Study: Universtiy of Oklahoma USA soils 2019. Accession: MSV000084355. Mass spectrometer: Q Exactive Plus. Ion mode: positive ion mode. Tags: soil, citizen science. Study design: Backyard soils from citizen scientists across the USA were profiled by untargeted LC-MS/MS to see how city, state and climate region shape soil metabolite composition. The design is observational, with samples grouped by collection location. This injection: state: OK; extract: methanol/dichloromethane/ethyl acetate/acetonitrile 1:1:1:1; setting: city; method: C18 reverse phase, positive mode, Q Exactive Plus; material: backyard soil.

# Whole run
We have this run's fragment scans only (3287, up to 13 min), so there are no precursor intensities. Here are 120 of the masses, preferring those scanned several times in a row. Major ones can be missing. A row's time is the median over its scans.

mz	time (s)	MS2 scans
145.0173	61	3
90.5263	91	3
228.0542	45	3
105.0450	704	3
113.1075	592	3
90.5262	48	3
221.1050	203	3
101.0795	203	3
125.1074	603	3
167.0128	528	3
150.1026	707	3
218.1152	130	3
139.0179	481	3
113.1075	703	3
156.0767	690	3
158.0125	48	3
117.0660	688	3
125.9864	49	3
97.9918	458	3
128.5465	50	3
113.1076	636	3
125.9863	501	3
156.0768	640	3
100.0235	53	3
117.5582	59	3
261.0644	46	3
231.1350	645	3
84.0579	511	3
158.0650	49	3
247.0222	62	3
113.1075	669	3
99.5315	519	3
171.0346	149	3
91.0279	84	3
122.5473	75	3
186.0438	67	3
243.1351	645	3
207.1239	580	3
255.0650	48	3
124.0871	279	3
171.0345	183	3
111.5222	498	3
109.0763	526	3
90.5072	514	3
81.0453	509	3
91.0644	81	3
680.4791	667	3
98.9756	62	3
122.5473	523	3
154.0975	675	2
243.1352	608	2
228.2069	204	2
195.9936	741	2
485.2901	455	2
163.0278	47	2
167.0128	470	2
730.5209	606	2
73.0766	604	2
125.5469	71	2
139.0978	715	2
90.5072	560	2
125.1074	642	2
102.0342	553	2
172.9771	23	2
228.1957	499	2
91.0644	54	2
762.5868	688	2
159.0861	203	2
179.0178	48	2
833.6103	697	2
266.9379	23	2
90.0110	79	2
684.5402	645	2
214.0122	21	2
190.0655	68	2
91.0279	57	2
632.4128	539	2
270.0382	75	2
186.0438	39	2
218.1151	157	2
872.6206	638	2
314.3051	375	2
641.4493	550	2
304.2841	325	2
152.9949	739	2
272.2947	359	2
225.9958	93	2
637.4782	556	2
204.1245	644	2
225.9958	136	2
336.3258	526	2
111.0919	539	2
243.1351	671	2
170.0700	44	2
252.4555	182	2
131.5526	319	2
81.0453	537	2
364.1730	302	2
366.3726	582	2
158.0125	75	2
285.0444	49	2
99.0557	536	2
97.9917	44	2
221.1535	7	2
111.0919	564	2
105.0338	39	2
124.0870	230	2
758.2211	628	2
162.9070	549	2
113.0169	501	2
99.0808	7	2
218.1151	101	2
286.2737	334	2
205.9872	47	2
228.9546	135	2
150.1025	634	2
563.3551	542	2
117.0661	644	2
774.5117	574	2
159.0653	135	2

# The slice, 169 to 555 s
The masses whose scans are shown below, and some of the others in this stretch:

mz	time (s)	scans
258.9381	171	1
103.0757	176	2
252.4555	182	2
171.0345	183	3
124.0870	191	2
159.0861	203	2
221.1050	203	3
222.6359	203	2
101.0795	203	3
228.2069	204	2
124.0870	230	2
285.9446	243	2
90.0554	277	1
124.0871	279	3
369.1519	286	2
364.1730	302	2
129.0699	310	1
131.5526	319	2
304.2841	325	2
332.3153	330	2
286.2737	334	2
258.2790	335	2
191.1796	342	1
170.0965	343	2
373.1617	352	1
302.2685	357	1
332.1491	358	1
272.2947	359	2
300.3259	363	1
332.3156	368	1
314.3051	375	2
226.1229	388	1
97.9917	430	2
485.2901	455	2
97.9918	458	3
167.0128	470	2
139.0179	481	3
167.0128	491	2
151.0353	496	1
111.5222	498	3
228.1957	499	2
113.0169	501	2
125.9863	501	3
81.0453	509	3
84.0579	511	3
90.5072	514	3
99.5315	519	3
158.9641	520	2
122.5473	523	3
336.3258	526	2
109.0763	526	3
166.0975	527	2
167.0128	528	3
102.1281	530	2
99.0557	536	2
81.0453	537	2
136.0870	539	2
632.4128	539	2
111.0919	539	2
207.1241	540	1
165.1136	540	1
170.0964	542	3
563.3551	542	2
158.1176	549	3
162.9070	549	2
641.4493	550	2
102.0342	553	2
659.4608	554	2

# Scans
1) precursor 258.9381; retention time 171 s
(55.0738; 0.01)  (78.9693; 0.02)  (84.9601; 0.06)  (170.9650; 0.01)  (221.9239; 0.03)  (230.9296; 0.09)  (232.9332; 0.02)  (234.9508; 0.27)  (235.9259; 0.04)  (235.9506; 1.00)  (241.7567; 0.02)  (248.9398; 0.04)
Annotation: Likely inorganic or metal-containing ion. Estimated probability 0.65.

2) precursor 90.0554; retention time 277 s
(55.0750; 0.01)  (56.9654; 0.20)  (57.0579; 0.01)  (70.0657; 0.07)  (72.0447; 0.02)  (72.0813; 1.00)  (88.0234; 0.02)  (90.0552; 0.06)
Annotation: Composition C3H8NO2+; not identified further. Much of the strong signal is not assigned to this ion.

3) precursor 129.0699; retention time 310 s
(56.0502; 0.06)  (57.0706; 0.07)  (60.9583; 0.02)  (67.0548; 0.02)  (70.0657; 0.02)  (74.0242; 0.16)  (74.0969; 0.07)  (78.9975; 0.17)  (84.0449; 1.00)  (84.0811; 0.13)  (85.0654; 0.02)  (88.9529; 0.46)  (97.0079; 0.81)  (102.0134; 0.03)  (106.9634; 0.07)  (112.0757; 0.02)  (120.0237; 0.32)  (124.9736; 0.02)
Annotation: Not annotated.

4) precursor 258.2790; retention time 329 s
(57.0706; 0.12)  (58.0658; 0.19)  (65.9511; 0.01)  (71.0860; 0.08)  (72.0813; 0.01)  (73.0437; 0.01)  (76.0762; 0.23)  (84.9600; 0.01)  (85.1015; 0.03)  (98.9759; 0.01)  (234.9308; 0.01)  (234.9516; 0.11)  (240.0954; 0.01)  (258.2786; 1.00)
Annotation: C16H36NO+; most likely C16H35NO as [M+H]+. No structure assigned. Estimated probability 0.97.
Peaks:
- 57.0706 C4H9+
- 58.0658 C3H8N+
- 71.0860 C5H11+ loss of C11H25NO
- 76.0762 C3H10NO+ loss of C13H26
- 85.1015 C6H13+ loss of C10H23NO
- 258.2786 precursor

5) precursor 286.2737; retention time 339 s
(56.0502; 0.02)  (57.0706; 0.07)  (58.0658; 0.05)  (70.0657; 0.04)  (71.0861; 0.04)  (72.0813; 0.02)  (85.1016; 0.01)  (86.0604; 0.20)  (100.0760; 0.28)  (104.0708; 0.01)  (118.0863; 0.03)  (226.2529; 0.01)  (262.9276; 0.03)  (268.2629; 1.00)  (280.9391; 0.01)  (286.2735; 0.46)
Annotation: C17H36NO2+; most likely C17H35NO2 as [M+H]+. No structure assigned. Estimated probability 0.90.
Peaks:
- 57.0706 C4H9+
- 58.0658 C3H8N+
- 86.0604 C4H8NO+
- 100.0760 C5H10NO+ loss of C12H26O
- 268.2629 C17H34NO+ loss of H2O
- 286.2735 precursor

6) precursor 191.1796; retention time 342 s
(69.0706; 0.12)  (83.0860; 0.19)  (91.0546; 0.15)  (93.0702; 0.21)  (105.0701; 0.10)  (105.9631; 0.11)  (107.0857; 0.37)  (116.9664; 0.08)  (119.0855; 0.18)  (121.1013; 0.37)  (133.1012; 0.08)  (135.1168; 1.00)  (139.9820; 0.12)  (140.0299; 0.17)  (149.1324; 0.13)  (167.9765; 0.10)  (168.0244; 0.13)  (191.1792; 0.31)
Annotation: Composition C14H23+; not identified further. Estimated probability 1.00.
Peaks:
- 69.0706 C5H9+ loss of C9H14
- 83.0860 C6H11+ loss of C8H12
- 91.0546 C7H7+ loss of C7H16
- 93.0702 C7H9+ loss of C7H14
- 105.0701 C8H9+ loss of C6H14
- 107.0857 C8H11+ loss of C6H12
- 119.0855 C9H11+ loss of C5H12
- 121.1013 C9H13+ loss of C5H10
- 133.1012 C10H13+ loss of C4H10
- 135.1168 C10H15+ loss of C4H8
- 149.1324 C11H17+ loss of C3H6
- 191.1792 precursor

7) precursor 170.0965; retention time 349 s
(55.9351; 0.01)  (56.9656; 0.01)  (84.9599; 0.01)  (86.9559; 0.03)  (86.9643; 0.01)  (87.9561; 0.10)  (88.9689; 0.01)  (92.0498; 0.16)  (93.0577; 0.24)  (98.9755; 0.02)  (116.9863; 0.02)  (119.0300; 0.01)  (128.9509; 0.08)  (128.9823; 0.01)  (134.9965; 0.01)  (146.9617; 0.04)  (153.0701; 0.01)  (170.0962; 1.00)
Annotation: Composition C12H12N+; not identified further. Estimated probability 1.00. Likely class: Benzene and substituted derivatives.
Peaks:
- 92.0498 C6H6N+ loss of C6H6
- 93.0577 C6H7N+•
- 170.0962 precursor

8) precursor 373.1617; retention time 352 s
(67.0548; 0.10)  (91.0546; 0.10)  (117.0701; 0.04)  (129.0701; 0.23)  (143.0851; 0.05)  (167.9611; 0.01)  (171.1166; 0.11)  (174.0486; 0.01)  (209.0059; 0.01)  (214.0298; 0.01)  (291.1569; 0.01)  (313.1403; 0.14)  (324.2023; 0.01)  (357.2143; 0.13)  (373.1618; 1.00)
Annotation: C19H26NaO6+; most likely C19H26O6 as [M+Na]+. No structure assigned. Estimated probability 0.98.
Peaks:
- 67.0548 C5H7+
- 91.0546 C7H7+
- 117.0701 C9H9+
- 129.0701 C10H9+
- 143.0851 C11H11+
- 171.1166 C13H15+
- 209.0059 C7H6NaO6+ loss of C12H20
- 291.1569 C15H24NaO4+ loss of C4H2O2
- 313.1403 C17H22NaO4+ loss of C2H4O2
- 373.1618 precursor

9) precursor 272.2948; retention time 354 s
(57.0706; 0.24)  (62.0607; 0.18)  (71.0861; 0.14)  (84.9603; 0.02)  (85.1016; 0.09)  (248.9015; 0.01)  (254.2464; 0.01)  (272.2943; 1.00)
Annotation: C17H38NO+; most likely C17H37NO as [M+H]+. No structure assigned. Estimated probability 0.99.
Peaks:
- 57.0706 C4H9+
- 62.0607 C2H8NO+
- 71.0861 C5H11+
- 85.1016 C6H13+ loss of C11H25NO
- 272.2943 precursor
Chance of each structure for C17H37NO [M+H]+:
- CCCCCCCCCCCCCC(C)NCCO (in silico): 0.12
- 2-pentadecoxyethanamine, CCCCCCCCCCCCCCCOCCN: 0.10
- not listed: 0.78

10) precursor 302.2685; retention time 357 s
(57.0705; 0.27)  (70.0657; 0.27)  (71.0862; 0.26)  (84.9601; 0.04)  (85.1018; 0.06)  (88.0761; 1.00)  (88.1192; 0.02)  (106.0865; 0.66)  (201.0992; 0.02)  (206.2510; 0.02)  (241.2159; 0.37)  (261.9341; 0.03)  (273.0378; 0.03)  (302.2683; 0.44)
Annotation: C17H36NO3+; most likely C17H35NO3 as [M+H]+. No structure assigned. Estimated probability 0.97. Likely class: Fatty Acyls.
Peaks:
- 57.0705 C4H9+
- 70.0657 C4H8N+
- 71.0862 C5H11+
- 85.1018 C6H13+
- 88.0761 C4H10NO+
- 106.0865 C4H12NO2+ loss of C13H24O
- 241.2159 C15H29O2+ loss of C2H7NO
- 302.2683 precursor
Chance of each structure for C17H35NO3 [M+H]+:
- N,N-bis(2-hydroxyethyl)tridecanamide, CCCCCCCCCCCCC(=O)N(CCO)CCO: 0.16
- not listed: 0.84

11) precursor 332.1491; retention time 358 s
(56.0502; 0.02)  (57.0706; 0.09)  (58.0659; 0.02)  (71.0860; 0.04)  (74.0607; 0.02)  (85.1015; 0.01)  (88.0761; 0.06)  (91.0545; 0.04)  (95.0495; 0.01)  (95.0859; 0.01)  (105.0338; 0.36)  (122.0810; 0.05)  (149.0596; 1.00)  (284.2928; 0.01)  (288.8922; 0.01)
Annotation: Best structure, with high confidence: Diethylene glycol dibenzoate, O=C(OCCOCCOC(=O)c1ccccc1)c1ccccc1 (C18H18O5, [M+NH4]+). Estimated probability 0.92. Likely class: Benzene and substituted derivatives.
Peaks:
- 57.0706 C4H9+
- 71.0860 C5H11+
- 91.0545 C7H7+
- 105.0338 C7H5O+ benzoyl
- 149.0596 C9H9O2+ loss of C9H13NO3
Chance of each structure for C18H18O5 [M+NH4]+:
- Diethylene glycol dibenzoate, O=C(OCCOCCOC(=O)c1ccccc1)c1ccccc1: 0.92
- not listed: 0.08

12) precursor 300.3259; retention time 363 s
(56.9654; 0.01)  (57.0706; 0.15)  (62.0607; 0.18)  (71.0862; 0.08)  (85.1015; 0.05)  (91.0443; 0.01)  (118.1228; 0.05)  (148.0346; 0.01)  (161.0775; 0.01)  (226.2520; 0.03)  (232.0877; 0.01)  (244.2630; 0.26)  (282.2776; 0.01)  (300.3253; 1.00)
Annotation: Composition C19H42NO+; not identified further. Estimated probability 1.00. Likely class: Organonitrogen compounds.
Peaks:
- 57.0706 C4H9+
- 62.0607 C2H8NO+
- 71.0862 C5H11+
- 85.1015 C6H13+
- 118.1228 C6H16NO+ loss of C13H26
- 226.2520 C15H32N+ loss of C4H10O
- 244.2630 C15H34NO+ loss of C4H8
- 300.3253 precursor

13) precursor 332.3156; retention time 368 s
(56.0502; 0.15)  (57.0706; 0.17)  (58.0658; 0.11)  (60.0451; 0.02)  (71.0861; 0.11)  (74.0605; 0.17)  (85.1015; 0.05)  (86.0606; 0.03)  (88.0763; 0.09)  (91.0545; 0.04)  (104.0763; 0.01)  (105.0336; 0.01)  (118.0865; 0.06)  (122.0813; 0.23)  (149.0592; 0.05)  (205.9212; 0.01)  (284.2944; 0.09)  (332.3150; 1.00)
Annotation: Composition C19H42NO3+; not identified further. Estimated probability 0.95. Likely class: Organonitrogen compounds.
Peaks:
- 56.0502 C3H6N+
- 57.0706 C4H9+
- 58.0658 C3H8N+
- 60.0451 C2H6NO+
- 71.0861 C5H11+
- 74.0605 C3H8NO+
- 85.1015 C6H13+
- 86.0606 C4H8NO+
- 88.0763 C4H10NO+
- 91.0545 C7H7+
- 118.0865 C5H12NO2+
- 122.0813 C4H12NO3+
- 284.2944 C18H38NO+ loss of CH4O2
- 332.3150 precursor
Chance of each structure for C19H42NO3 [M]+:
- CCCCCCCCCCCCCCC[N+](O)(CCO)CCO (in silico): 0.15
- not listed: 0.85

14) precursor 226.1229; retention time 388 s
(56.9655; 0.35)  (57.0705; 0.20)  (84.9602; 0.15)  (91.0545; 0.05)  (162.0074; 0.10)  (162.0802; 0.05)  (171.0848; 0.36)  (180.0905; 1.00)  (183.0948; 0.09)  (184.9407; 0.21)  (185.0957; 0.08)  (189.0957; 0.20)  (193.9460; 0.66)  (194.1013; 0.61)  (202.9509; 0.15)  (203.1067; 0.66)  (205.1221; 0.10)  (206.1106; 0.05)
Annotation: Tentative composition C15H16NO+. The call may need more than this one scan. Much of the strong signal is not assigned to this ion.

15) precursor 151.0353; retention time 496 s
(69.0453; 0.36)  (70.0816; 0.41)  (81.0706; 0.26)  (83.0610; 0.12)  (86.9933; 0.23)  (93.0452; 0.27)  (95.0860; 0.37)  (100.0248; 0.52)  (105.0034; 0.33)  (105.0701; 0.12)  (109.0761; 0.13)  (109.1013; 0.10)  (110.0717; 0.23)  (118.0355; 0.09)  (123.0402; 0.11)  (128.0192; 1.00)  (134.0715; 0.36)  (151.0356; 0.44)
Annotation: Precursor loses CO to 123.0402.

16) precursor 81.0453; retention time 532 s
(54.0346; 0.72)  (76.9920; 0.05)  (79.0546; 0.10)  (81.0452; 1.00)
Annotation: C4H5N2+; most likely C4H4N2 as [M+H]+. No structure assigned. Estimated probability 0.96.
Peaks:
- 54.0346 C3H4N+ loss of HCN
- 81.0452 precursor
Chance of each structure for C4H4N2 [M+H]+:
- Pyrimidine, c1cncnc1: 0.18
- Pyrazine, c1cnccn1: 0.15
- Pyridazine, c1ccnnc1: 0.07
- not listed: 0.60

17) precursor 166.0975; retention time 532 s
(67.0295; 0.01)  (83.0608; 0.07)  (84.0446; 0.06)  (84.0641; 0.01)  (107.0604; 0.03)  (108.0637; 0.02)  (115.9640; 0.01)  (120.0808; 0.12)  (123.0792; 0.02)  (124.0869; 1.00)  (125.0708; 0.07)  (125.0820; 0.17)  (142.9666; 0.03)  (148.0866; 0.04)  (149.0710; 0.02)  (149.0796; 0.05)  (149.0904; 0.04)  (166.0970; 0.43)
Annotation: C8H12N3O+; most likely C8H11N3O as [M+H]+. No structure assigned. Estimated probability 0.87.
Peaks:
- 83.0608 C4H7N2+ loss of C4H5NO
- 84.0446 C4H6NO+ loss of C4H6N2
- 124.0869 C6H10N3+ loss of C2H2O
- 125.0708 C6H9N2O+ loss of C2H3N
- 166.0970 precursor
Chance of each structure for C8H11N3O [M+H]+:
- N-(2,5-dimethylpyrimidin-4-yl)acetamide, CC(=O)Nc1nc(C)ncc1C (in silico): 0.09
- CC(=O)Nc1cnc(C)nc1C (in silico): 0.04
- CC(=O)Nc1nc(C)cnc1C (in silico): 0.04
- not listed: 0.83

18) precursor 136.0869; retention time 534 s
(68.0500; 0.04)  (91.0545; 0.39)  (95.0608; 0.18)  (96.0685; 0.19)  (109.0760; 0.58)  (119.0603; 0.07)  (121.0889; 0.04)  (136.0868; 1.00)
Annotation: Composition C7H10N3+; not identified further. Estimated probability 1.00.
Peaks:
- 68.0500 C4H6N+ loss of C3H4N2
- 95.0608 C5H7N2+ loss of C2H3N
- 109.0760 C6H9N2+ loss of HCN
- 119.0603 C7H7N2+ loss of NH3
- 136.0868 precursor

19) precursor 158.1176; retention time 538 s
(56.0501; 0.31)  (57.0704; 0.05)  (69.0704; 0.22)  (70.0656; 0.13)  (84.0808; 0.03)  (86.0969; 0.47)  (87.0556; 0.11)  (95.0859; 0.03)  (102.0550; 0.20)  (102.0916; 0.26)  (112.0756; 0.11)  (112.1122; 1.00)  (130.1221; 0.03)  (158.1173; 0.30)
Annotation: C8H16NO2+; most likely C8H15NO2 as [M+H]+. No structure assigned. Estimated probability 0.87. Likely class: Carboxylic acids and derivatives.
Peaks:
- 56.0501 C3H6N+ loss of C5H10O2
- 57.0704 C4H9+ loss of C4H7NO2
- 69.0704 C5H9+ loss of C3H7NO2
- 70.0656 C4H8N+ loss of C4H8O2
- 86.0969 C5H12N+ loss of C3H4O2
- 102.0550 C4H8NO2+ loss of C4H8
- 102.0916 C5H12NO+ loss of C3H4O
- 112.0756 C6H10NO+ loss of C2H6O
- 112.1122 C7H14N+ loss of CH2O2
- 158.1173 precursor
Chance of each structure for C8H15NO2 [M+H]+:
- 2-(ethenylamino)-4-methylpentanoic acid, C=CNC(CC(C)C)C(=O)O: 0.13
- 2-methyl-4-(2-methylpropyl)-1,3-oxazolidin-5-one, CC(C)CC1NC(C)OC1=O: 0.04
- not listed: 0.83

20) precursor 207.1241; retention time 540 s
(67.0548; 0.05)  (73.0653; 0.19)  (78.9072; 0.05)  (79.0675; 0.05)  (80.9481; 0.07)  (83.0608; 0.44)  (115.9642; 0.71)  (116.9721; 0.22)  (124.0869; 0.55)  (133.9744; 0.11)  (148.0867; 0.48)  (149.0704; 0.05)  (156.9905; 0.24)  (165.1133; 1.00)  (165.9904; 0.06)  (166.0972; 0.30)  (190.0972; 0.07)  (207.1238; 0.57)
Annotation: Composition C10H15N4O+; not identified further. Estimated probability 0.95.
Peaks:
- 67.0548 C5H7+ loss of C5H8N4O
- 73.0653 C4H9O+ loss of C6H6N4
- 83.0608 C4H7N2+ loss of C6H8N2O
- 124.0869 C6H10N3+ loss of C4H5NO
- 148.0867 C8H10N3+ loss of C2H5NO
- 149.0704 C8H9N2O+ loss of C2H6N2
- 165.1133 C8H13N4+ loss of C2H2O
- 166.0972 C8H12N3O+ loss of C2H3N
- 190.0972 C10H12N3O+ loss of NH3
- 207.1238 precursor

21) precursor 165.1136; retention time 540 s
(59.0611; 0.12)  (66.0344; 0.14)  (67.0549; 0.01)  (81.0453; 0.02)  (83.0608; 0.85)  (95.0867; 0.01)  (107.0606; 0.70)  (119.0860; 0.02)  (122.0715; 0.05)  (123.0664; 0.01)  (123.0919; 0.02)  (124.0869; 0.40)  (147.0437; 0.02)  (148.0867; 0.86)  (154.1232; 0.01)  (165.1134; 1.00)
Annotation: Composition C8H13N4+; not identified further. Estimated probability 1.00.
Peaks:
- 59.0611 C2H7N2+ loss of C6H6N2
- 66.0344 C4H4N+ loss of C4H9N3
- 83.0608 C4H7N2+ loss of C4H6N2
- 107.0606 C6H7N2+ loss of C2H6N2
- 122.0715 C6H8N3+ loss of C2H5N
- 124.0869 C6H10N3+ loss of C2H3N
- 148.0867 C8H10N3+ loss of NH3
- 165.1134 precursor

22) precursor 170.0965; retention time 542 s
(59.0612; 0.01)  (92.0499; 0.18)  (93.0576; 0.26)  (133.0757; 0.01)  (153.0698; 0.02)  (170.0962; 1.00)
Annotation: Composition C12H12N+; not identified further. Estimated probability 1.00. Likely class: Benzene and substituted derivatives.
Peaks:
- 92.0499 C6H6N+ loss of C6H6
- 93.0576 C6H7N+•
- 153.0698 C12H9+ loss of NH3
- 170.0962 precursor

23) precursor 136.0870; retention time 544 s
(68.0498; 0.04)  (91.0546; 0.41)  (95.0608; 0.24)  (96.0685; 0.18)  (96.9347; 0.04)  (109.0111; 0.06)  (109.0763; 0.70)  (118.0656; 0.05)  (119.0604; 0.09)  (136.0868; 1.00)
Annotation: Composition C7H10N3+; not identified further. Estimated probability 1.00.
Peaks:
- 68.0498 C4H6N+ loss of C3H4N2
- 95.0608 C5H7N2+ loss of C2H3N
- 109.0763 C6H9N2+ loss of HCN
- 119.0604 C7H7N2+ loss of NH3
- 136.0868 precursor

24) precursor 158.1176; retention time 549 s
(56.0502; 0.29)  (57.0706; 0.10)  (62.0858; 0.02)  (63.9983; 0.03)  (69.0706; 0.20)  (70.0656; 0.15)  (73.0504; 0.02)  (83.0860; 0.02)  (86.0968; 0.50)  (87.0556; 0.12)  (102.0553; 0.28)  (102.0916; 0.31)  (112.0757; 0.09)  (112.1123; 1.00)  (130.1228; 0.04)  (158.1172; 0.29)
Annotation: C8H16NO2+; most likely C8H15NO2 as [M+H]+. No structure assigned. Estimated probability 0.87.
Peaks:
- 56.0502 C3H6N+ loss of C5H10O2
- 57.0706 C4H9+ loss of C4H7NO2
- 69.0706 C5H9+ loss of C3H7NO2
- 70.0656 C4H8N+ loss of C4H8O2
- 86.0968 C5H12N+ loss of C3H4O2
- 102.0553 C4H8NO2+ loss of C4H8
- 102.0916 C5H12NO+ loss of C3H4O
- 112.0757 C6H10NO+ loss of C2H6O
- 112.1123 C7H14N+ loss of CH2O2
- 130.1228 C7H16NO+ loss of CO
- 158.1172 precursor
Chance of each structure for C8H15NO2 [M+H]+:
- 2-(ethenylamino)-4-methylpentanoic acid, C=CNC(CC(C)C)C(=O)O: 0.13
- 2-methyl-4-(2-methylpropyl)-1,3-oxazolidin-5-one, CC(C)CC1NC(C)OC1=O: 0.04
- not listed: 0.83

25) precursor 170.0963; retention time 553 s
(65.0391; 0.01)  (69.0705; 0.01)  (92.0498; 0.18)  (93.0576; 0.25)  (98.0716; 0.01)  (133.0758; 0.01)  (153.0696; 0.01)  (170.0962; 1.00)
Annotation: Composition C12H12N+; not identified further. Estimated probability 1.00. Likely class: Benzene and substituted derivatives.
Peaks:
- 92.0498 C6H6N+ loss of C6H6
- 93.0576 C6H7N+•
- 153.0696 C12H9+ loss of NH3
- 170.0962 precursor

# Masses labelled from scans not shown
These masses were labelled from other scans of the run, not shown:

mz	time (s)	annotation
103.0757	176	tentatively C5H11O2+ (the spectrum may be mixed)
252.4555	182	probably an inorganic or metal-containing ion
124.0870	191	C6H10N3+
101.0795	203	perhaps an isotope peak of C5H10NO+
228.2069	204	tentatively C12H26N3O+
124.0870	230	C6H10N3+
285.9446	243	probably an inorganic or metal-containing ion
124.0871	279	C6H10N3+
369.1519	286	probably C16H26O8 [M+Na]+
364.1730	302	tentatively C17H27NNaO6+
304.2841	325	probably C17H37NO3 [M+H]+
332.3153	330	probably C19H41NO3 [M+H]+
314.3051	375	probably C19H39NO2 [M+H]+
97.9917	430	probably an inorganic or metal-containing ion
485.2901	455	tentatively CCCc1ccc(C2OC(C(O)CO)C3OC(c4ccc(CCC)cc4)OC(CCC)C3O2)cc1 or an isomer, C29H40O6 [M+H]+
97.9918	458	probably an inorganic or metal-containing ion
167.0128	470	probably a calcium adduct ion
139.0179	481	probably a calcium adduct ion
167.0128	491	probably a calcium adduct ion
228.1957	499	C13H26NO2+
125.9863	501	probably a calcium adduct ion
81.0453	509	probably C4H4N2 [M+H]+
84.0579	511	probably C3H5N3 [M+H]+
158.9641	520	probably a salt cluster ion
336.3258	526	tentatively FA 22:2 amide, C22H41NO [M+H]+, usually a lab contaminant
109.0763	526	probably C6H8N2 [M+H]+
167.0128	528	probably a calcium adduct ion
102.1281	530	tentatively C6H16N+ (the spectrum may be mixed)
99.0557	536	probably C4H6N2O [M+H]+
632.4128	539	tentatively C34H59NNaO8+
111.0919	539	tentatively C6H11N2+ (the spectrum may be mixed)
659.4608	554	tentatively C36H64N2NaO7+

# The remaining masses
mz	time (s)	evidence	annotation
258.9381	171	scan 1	probably an inorganic or metal-containing ion
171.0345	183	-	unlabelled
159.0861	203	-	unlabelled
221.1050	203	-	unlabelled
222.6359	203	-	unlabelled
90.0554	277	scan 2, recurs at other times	probably C3H8NO2+ (the spectrum may be mixed) (perhaps background, or a peak's tail)
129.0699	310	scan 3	unlabelled
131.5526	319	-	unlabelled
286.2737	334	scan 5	probably C17H35NO2 [M+H]+
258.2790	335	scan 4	probably C16H35NO [M+H]+
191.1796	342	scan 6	C14H23+
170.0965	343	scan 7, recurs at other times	C12H12N+ (perhaps background, or a peak's tail)
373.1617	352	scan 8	probably C19H26O6 [M+Na]+
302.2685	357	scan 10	probably C17H35NO3 [M+H]+
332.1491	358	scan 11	Diethylene glycol dibenzoate, C18H18O5 [M+NH4]+, usually a lab contaminant
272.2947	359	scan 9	probably C17H37NO [M+H]+
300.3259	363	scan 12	C19H42NO+
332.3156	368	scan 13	C19H42NO3+
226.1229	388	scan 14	tentatively C15H16NO+ (the spectrum may be mixed)
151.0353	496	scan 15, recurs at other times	unlabelled (perhaps background, or a peak's tail)
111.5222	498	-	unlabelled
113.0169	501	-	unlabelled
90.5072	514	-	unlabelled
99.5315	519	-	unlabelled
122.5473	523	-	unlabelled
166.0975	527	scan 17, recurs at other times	probably C8H11N3O [M+H]+ (perhaps background, or a peak's tail)
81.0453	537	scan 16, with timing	probably [M+H-H2O]+ of the molecule that gives 99.0557 (C4H6N2O)
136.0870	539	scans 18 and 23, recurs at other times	C7H10N3+ (perhaps background, or a peak's tail)
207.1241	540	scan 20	C10H15N4O+
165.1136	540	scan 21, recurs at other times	C8H13N4+ (perhaps background, or a peak's tail)
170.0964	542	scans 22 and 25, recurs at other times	C12H12N+ (perhaps background, or a peak's tail)
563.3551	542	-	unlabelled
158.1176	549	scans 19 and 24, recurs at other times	probably C8H15NO2 [M+H]+ (perhaps background, or a peak's tail)
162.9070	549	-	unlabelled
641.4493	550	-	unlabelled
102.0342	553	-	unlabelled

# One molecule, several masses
- At 536 s, 2 masses probably come from one molecule, C4H6N2O: 99.0557 [M+H]+ and 81.0453 [M+H-H2O]+.